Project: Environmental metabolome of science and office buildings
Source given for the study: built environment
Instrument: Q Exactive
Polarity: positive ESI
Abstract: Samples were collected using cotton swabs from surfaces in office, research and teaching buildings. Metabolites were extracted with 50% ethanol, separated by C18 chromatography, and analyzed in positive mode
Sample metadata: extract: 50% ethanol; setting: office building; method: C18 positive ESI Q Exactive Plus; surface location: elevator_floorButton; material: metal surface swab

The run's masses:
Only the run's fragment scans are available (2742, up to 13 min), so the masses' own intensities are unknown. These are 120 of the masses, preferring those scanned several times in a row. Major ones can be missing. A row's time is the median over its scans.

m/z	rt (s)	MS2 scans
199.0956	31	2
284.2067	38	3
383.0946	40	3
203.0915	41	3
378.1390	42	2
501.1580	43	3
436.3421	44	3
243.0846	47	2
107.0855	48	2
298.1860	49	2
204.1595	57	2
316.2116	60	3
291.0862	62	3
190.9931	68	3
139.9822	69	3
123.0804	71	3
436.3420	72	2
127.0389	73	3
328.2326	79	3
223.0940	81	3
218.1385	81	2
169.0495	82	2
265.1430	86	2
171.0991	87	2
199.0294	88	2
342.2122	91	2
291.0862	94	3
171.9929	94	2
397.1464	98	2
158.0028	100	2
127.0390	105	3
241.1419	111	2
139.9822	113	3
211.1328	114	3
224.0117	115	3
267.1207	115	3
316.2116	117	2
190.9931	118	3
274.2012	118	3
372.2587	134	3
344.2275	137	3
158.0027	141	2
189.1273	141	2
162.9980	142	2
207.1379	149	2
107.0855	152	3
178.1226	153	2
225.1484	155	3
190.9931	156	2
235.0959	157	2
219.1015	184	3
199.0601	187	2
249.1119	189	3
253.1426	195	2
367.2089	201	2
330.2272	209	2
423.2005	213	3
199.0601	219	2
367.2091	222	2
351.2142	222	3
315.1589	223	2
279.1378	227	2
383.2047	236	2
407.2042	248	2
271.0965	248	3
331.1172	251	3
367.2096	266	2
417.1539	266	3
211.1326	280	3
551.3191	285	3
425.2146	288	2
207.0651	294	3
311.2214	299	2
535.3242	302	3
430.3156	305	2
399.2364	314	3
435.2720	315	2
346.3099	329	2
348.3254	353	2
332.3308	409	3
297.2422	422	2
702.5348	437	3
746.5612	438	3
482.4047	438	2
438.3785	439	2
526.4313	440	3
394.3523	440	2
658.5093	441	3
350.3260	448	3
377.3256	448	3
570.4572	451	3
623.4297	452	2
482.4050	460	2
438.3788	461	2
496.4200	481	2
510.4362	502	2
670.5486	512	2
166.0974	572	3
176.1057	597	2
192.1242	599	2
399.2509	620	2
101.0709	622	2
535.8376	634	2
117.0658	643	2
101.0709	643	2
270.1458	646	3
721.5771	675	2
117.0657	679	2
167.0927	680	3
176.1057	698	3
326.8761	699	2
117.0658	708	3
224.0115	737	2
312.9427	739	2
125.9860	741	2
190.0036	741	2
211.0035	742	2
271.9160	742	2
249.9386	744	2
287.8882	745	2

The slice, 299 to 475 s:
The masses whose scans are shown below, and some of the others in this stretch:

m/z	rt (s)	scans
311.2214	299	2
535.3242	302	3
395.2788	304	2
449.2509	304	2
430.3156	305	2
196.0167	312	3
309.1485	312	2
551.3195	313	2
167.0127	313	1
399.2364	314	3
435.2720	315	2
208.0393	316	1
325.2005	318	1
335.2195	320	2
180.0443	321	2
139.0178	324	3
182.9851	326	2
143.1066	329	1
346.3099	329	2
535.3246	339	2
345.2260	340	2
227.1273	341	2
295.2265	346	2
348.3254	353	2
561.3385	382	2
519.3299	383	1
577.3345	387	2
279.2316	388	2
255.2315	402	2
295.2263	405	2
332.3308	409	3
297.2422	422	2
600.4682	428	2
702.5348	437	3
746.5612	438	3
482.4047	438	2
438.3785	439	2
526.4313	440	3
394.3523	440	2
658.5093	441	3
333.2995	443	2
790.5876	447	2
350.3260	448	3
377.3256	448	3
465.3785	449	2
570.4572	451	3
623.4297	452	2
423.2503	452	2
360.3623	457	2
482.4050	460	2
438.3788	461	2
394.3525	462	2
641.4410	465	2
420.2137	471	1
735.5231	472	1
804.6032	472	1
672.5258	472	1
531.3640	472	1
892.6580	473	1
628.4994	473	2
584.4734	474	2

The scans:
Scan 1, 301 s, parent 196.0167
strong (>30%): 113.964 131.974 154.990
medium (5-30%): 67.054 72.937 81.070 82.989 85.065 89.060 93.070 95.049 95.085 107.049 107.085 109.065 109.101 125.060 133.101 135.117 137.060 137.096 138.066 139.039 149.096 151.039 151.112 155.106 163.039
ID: Probably not a sample metabolite as such: iron adduct ion, FeC6H10N3O+. Estimated probability 0.60.

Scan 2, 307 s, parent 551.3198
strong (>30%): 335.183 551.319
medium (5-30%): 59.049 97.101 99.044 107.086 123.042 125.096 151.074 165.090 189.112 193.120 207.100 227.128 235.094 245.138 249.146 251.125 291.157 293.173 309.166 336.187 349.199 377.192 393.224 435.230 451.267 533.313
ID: Fragment formulas: 349.199 C18H30NaO5+, 335.183 C17H28NaO5+, 309.166 C15H26NaO5+, 251.125 C12H20NaO4+, 125.096 C8H13O+, 123.042 C5H8NaO2+. Tentative composition C28H48NaO9+. Estimated probability 0.69.

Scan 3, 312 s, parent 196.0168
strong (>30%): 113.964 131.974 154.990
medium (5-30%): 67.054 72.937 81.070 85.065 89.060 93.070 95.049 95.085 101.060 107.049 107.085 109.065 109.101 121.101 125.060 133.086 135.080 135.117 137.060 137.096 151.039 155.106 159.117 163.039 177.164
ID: Probably not a sample metabolite as such: iron adduct ion, FeC6H10N3O+. Estimated probability 0.60.

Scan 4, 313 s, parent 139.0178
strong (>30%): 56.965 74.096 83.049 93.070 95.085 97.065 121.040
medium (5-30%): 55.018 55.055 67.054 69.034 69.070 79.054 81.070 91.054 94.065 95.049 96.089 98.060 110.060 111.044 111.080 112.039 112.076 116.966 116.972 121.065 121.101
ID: Fragments with one fitting formula: 55.055 C4H7+. Formula: undetermined. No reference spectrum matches.

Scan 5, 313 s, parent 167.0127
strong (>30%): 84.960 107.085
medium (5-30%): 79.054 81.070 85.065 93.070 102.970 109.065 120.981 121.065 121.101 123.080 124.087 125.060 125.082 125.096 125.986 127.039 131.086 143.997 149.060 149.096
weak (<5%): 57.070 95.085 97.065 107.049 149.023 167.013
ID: Probably not a sample metabolite as such: calcium adduct ion, CaC5H7N2O2+. A better scan would help confirm this. Estimated probability 0.87.

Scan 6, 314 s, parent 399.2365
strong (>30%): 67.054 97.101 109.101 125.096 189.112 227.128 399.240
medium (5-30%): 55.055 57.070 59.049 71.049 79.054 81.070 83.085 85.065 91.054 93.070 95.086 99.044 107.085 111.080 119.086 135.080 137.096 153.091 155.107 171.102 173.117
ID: Fragments with one fitting formula: 125.096 C8H13O+, 109.101 C8H13+, 97.101 C7H13+, 83.085 C6H11+, 67.054 C5H7+. Ranked ion formulas (unconfirmed): C21H35O7+ 0.44. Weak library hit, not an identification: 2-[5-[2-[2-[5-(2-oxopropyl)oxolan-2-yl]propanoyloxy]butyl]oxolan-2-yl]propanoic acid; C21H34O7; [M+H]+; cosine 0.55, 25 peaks. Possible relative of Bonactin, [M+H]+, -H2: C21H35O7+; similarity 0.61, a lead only.

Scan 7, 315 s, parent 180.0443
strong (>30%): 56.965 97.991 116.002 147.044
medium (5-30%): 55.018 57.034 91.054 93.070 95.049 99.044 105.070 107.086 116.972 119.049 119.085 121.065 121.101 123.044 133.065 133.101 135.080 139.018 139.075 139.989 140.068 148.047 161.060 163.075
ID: Fragments with one fitting formula: 105.070 C8H9+, 57.034 C3H5O+, 55.018 C3H3O+. Formula: undetermined. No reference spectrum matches.

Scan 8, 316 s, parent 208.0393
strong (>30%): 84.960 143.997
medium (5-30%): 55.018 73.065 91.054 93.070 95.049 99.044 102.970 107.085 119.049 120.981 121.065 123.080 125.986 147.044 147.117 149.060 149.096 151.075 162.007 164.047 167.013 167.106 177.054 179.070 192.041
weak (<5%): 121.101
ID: Probably not a sample metabolite as such: calcium adduct ion, CaC7H10N3O2+. A better scan would help confirm this. Estimated probability 0.79.

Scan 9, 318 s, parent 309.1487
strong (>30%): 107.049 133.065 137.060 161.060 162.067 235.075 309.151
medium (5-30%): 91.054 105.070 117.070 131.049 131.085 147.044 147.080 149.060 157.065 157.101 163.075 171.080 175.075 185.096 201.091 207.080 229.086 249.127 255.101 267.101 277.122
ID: Mass differences fit CH4O to 277.122, C3H6 to 267.101, C2H4O2 to 249.127. Ranked ion formulas (unconfirmed): C20H21O3+ 0.89. If C20H21O3+: fragments: 235.075 C16H11O2+, 137.060 C8H9O2+, 133.065 C9H9O+, 107.049 C7H7O+. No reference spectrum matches.

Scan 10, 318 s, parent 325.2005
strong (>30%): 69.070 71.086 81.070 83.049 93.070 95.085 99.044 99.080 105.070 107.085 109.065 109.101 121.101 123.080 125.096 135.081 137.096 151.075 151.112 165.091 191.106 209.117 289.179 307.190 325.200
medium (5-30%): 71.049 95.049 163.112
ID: Mass differences fit H2O to 307.190, 2 H2O to 289.179. Fragment formulas: 307.190 C18H27O4+, 289.179 C18H25O3+, 123.080 C8H11O+, 99.080 C6H11O+. A weak lead: FA 18:4;O3, C18H28O5, [M+H]+. Estimated probability 0.57.

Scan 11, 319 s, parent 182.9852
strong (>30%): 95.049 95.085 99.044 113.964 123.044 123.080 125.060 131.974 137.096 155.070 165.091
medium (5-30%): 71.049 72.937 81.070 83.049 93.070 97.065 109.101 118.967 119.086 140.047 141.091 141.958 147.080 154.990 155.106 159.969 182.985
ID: Probably not a sample metabolite as such: iron adduct ion, FeC5H7N2O2+. A better scan would help confirm this. Estimated probability 0.92.

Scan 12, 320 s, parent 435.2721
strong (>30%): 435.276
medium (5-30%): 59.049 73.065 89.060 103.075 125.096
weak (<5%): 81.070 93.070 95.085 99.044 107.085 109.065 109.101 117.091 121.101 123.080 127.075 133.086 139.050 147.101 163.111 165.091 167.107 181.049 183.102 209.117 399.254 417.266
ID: Tentative composition C25H39O6+. A better scan would help confirm this. Estimated probability 0.81.

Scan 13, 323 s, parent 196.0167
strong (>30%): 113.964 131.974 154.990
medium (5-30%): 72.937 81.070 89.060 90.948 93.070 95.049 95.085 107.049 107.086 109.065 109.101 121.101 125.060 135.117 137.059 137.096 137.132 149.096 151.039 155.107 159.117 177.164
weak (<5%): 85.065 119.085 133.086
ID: Probably not a sample metabolite as such: iron adduct ion, FeC6H10N3O+. Estimated probability 0.60.

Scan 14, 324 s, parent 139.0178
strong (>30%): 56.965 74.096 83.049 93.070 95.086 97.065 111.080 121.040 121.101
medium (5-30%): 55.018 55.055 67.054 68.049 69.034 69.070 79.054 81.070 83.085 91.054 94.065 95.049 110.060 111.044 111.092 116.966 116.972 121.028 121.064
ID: Fragments with one fitting formula: 55.055 C4H7+. Formula: undetermined. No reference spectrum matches.

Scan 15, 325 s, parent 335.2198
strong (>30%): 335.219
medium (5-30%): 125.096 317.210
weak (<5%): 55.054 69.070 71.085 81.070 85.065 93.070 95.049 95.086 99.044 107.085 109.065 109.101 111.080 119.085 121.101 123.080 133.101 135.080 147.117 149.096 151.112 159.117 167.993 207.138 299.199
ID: Mass differences fit H2O to 317.210, 2 H2O to 299.199. Fragments with one fitting formula: 125.096 C8H13O+, 95.086 C7H11+, 93.070 C7H9+, 85.065 C5H9O+, 81.070 C6H9+. Formula: undetermined. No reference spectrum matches.

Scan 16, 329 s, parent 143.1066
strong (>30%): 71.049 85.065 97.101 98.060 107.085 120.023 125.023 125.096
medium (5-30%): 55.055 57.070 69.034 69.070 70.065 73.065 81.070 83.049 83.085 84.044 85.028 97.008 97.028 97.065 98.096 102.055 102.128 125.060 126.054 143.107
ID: Mass differences fit H2O to 125.096, 2 H2O to 107.085, CH2O2 to 97.101, C2H6O to 97.065. Fragments with one fitting formula: 125.096 C8H13O+, 98.060 C5H8NO+, 97.101 C7H13+, 85.065 C5H9O+, 71.049 C4H7O+. Formula: undetermined. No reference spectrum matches.

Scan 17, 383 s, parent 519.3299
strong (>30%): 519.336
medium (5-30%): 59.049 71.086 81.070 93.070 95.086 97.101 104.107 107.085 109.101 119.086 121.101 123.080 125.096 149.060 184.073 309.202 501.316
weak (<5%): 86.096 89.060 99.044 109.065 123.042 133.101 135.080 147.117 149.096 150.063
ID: Fragments with one fitting formula: 125.096 C8H13O+, 107.085 C8H11+, 104.107 C5H14NO+, 95.086 C7H11+, 81.070 C6H9+. Often a marker: 104.107 (choline); isomers are possible. Ranked ion formulas (unconfirmed): C29H44N4NaO3+ 0.09. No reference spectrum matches.

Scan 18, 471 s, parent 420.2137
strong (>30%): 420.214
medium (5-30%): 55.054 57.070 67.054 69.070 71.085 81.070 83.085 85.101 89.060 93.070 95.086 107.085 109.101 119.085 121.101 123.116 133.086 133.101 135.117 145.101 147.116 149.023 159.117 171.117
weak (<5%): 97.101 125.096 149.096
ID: [M+Na]+ of C24H31NO4; best candidate, uncertain: Diethylamino hydroxybenzoyl hexyl benzoate, CCCCCCOC(=O)c1ccccc1C(=O)c1ccc(N(CC)CC)cc1O. This ion alone may not settle the call. Estimated probability 0.61.

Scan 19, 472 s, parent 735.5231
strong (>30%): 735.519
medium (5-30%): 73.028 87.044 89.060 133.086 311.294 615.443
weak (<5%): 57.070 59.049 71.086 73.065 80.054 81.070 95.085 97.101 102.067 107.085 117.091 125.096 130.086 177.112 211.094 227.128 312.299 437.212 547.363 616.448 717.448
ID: Tentative composition C37H76NaO12+. A better scan would help confirm this. Estimated probability 0.73.
Chance of each structure for C37H76O12 [M+Na]+:
  CCCCCCCCCCCCCCCOCCOCCOCCOCCOCCOCCOCCOCCOCCOCCOCCO 0.16
  none of these 0.84

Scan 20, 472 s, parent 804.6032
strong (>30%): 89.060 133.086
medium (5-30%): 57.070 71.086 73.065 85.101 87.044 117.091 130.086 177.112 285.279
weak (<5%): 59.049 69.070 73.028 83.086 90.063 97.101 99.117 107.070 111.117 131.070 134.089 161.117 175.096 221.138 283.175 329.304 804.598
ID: Assigned ions: 177.112 C8H17O4+, 133.086 C6H13O3+, 89.060 C4H9O2+, 85.101 C6H13+, 71.086 C5H11+, 57.070 C4H9+. Tentatively CCCCCCCCCCCCCCOCCOCCOCCOCCOCCOCCOCCOCCOCCOCCOCCOCCOCCO or a related isomer (C40H82O14, [M+NH4]+). Estimated probability 0.51. Class: Organooxygen compounds.

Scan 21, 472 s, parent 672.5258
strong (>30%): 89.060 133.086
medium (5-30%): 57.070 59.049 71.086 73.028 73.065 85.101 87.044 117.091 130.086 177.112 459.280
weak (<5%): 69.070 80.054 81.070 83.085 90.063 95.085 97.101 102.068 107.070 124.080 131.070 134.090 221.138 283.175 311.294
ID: Likely formula C34H70O11 ([M+NH4]+, ion C34H74NO11+). Estimated probability 0.88.
Chance of each structure for C34H70O11 [M+NH4]+:
  CCCCCCCCCCCCCCOCCOCCOCCOCCOCCOCCOCCOCCOCCOCCO 0.28
  CCCCCCCCCCCCC(C)OCCOCCOCCOCCOCCOCCOCCOCCOCCOCCO (in silico) 0.05
  none of these 0.67

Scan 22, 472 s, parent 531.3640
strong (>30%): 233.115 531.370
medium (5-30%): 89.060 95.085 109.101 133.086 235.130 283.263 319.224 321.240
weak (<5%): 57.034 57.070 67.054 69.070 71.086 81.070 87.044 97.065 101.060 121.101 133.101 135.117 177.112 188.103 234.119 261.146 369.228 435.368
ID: Fragments with one fitting formula: 133.086 C6H13O3+, 109.101 C8H13+, 95.085 C7H11+, 89.060 C4H9O2+, 81.070 C6H9+. Often a marker: 89.060 (polyethylene glycol unit); isomers are possible. Formula: undetermined. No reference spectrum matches.

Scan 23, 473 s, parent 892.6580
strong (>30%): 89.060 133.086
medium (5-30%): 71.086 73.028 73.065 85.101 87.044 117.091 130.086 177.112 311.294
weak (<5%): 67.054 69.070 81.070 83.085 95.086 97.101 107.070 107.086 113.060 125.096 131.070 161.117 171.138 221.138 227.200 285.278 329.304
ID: Tentatively CCCCCCCCCCCCCCOCCOCCOCCOCCOCCOCCOCCOCCOCCOCCOCCOCCOCCOCCOCCO or a related isomer (C44H90O16, [M+NH4]+). Estimated probability 0.52.
Chance of each structure for C44H90O16 [M+NH4]+:
  CCCCCCCCCCCCCCOCCOCCOCCOCCOCCOCCOCCOCCOCCOCCOCCOCCOCCOCCOCCO 0.33
  none of these 0.67

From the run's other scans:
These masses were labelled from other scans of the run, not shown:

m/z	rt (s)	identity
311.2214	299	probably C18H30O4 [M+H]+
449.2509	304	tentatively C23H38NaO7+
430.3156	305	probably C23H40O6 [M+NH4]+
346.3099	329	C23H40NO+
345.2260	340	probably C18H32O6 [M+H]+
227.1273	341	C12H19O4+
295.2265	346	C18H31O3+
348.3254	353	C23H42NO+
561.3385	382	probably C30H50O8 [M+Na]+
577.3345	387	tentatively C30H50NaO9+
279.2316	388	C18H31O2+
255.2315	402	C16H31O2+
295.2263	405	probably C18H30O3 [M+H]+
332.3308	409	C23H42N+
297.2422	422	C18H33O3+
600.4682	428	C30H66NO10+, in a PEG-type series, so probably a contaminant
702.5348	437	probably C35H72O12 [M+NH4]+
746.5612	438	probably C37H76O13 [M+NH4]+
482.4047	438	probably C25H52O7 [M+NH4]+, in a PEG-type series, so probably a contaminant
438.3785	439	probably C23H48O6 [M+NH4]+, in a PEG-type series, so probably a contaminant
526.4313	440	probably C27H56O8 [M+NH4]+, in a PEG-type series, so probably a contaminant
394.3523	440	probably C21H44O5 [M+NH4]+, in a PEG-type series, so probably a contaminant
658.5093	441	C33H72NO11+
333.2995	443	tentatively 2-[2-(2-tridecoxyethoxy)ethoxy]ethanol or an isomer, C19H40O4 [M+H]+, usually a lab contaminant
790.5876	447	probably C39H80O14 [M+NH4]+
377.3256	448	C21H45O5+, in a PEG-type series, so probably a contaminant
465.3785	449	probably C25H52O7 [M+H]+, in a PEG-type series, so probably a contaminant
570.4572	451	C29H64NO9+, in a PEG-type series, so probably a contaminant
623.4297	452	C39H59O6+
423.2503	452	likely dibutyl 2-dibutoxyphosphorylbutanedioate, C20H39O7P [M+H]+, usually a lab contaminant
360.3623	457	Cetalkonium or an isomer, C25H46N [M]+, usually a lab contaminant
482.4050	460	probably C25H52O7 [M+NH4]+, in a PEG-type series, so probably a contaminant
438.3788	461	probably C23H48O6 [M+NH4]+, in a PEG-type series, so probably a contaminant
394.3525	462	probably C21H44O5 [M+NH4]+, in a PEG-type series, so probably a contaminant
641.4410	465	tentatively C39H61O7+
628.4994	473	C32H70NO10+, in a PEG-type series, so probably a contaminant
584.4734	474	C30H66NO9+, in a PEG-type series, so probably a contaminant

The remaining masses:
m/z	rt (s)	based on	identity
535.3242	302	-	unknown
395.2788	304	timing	probably [M+H-H2O]+ of the molecule that gives 430.3156 (C23H40O6)
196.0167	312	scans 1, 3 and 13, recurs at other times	probably an iron adduct ion (perhaps background, or a peak's tail)
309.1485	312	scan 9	unknown
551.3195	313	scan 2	tentatively C28H48NaO9+
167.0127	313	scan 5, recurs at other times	probably a calcium adduct ion (perhaps background, or a peak's tail)
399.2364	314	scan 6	unknown
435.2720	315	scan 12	tentatively C25H39O6+
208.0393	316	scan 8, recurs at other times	probably a calcium adduct ion (perhaps background, or a peak's tail)
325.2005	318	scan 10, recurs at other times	tentatively FA 18:4;O3, C18H28O5 [M+H]+ (perhaps background, or a peak's tail)
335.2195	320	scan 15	unknown
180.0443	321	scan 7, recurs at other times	unknown (perhaps background, or a peak's tail)
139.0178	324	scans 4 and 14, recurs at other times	unknown (perhaps background, or a peak's tail)
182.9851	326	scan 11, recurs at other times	probably an iron adduct ion (perhaps background, or a peak's tail)
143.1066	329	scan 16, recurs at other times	unknown (perhaps background, or a peak's tail)
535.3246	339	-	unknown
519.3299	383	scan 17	unknown
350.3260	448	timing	probably [M+NH4]+ of the molecule that gives 333.2995 (tentatively 2-[2-(2-tridecoxyethoxy)ethoxy]ethanol or an isomer), usually a lab contaminant
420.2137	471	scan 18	tentatively Diethylamino hydroxybenzoyl hexyl benzoate, C24H31NO4 [M+Na]+
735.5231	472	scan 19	tentatively C37H76NaO12+
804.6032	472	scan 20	tentatively CCCCCCCCCCCCCCOCCOCCOCCOCCOCCOCCOCCOCCOCCOCCOCCOCCOCCO or an isomer, C40H82O14 [M+NH4]+, usually a lab contaminant
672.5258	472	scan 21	probably C34H70O11 [M+NH4]+, in a PEG-type series, so probably a contaminant
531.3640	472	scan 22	unknown
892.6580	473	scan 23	tentatively CCCCCCCCCCCCCCOCCOCCOCCOCCOCCOCCOCCOCCOCCOCCOCCOCCOCCOCCOCCO or an isomer, C44H90O16 [M+NH4]+, usually a lab contaminant

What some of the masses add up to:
- At 305 s, 2 masses probably come from one molecule, C23H40O6: 430.3156 [M+NH4]+ and 395.2788 [M+H-H2O]+.
- At 443 s, 2 masses probably come from one molecule, tentatively 2-[2-(2-tridecoxyethoxy)ethoxy]ethanol or an isomer (C19H40O4), usually a lab contaminant: 333.2995 [M+H]+ and 350.3260 [M+NH4]+.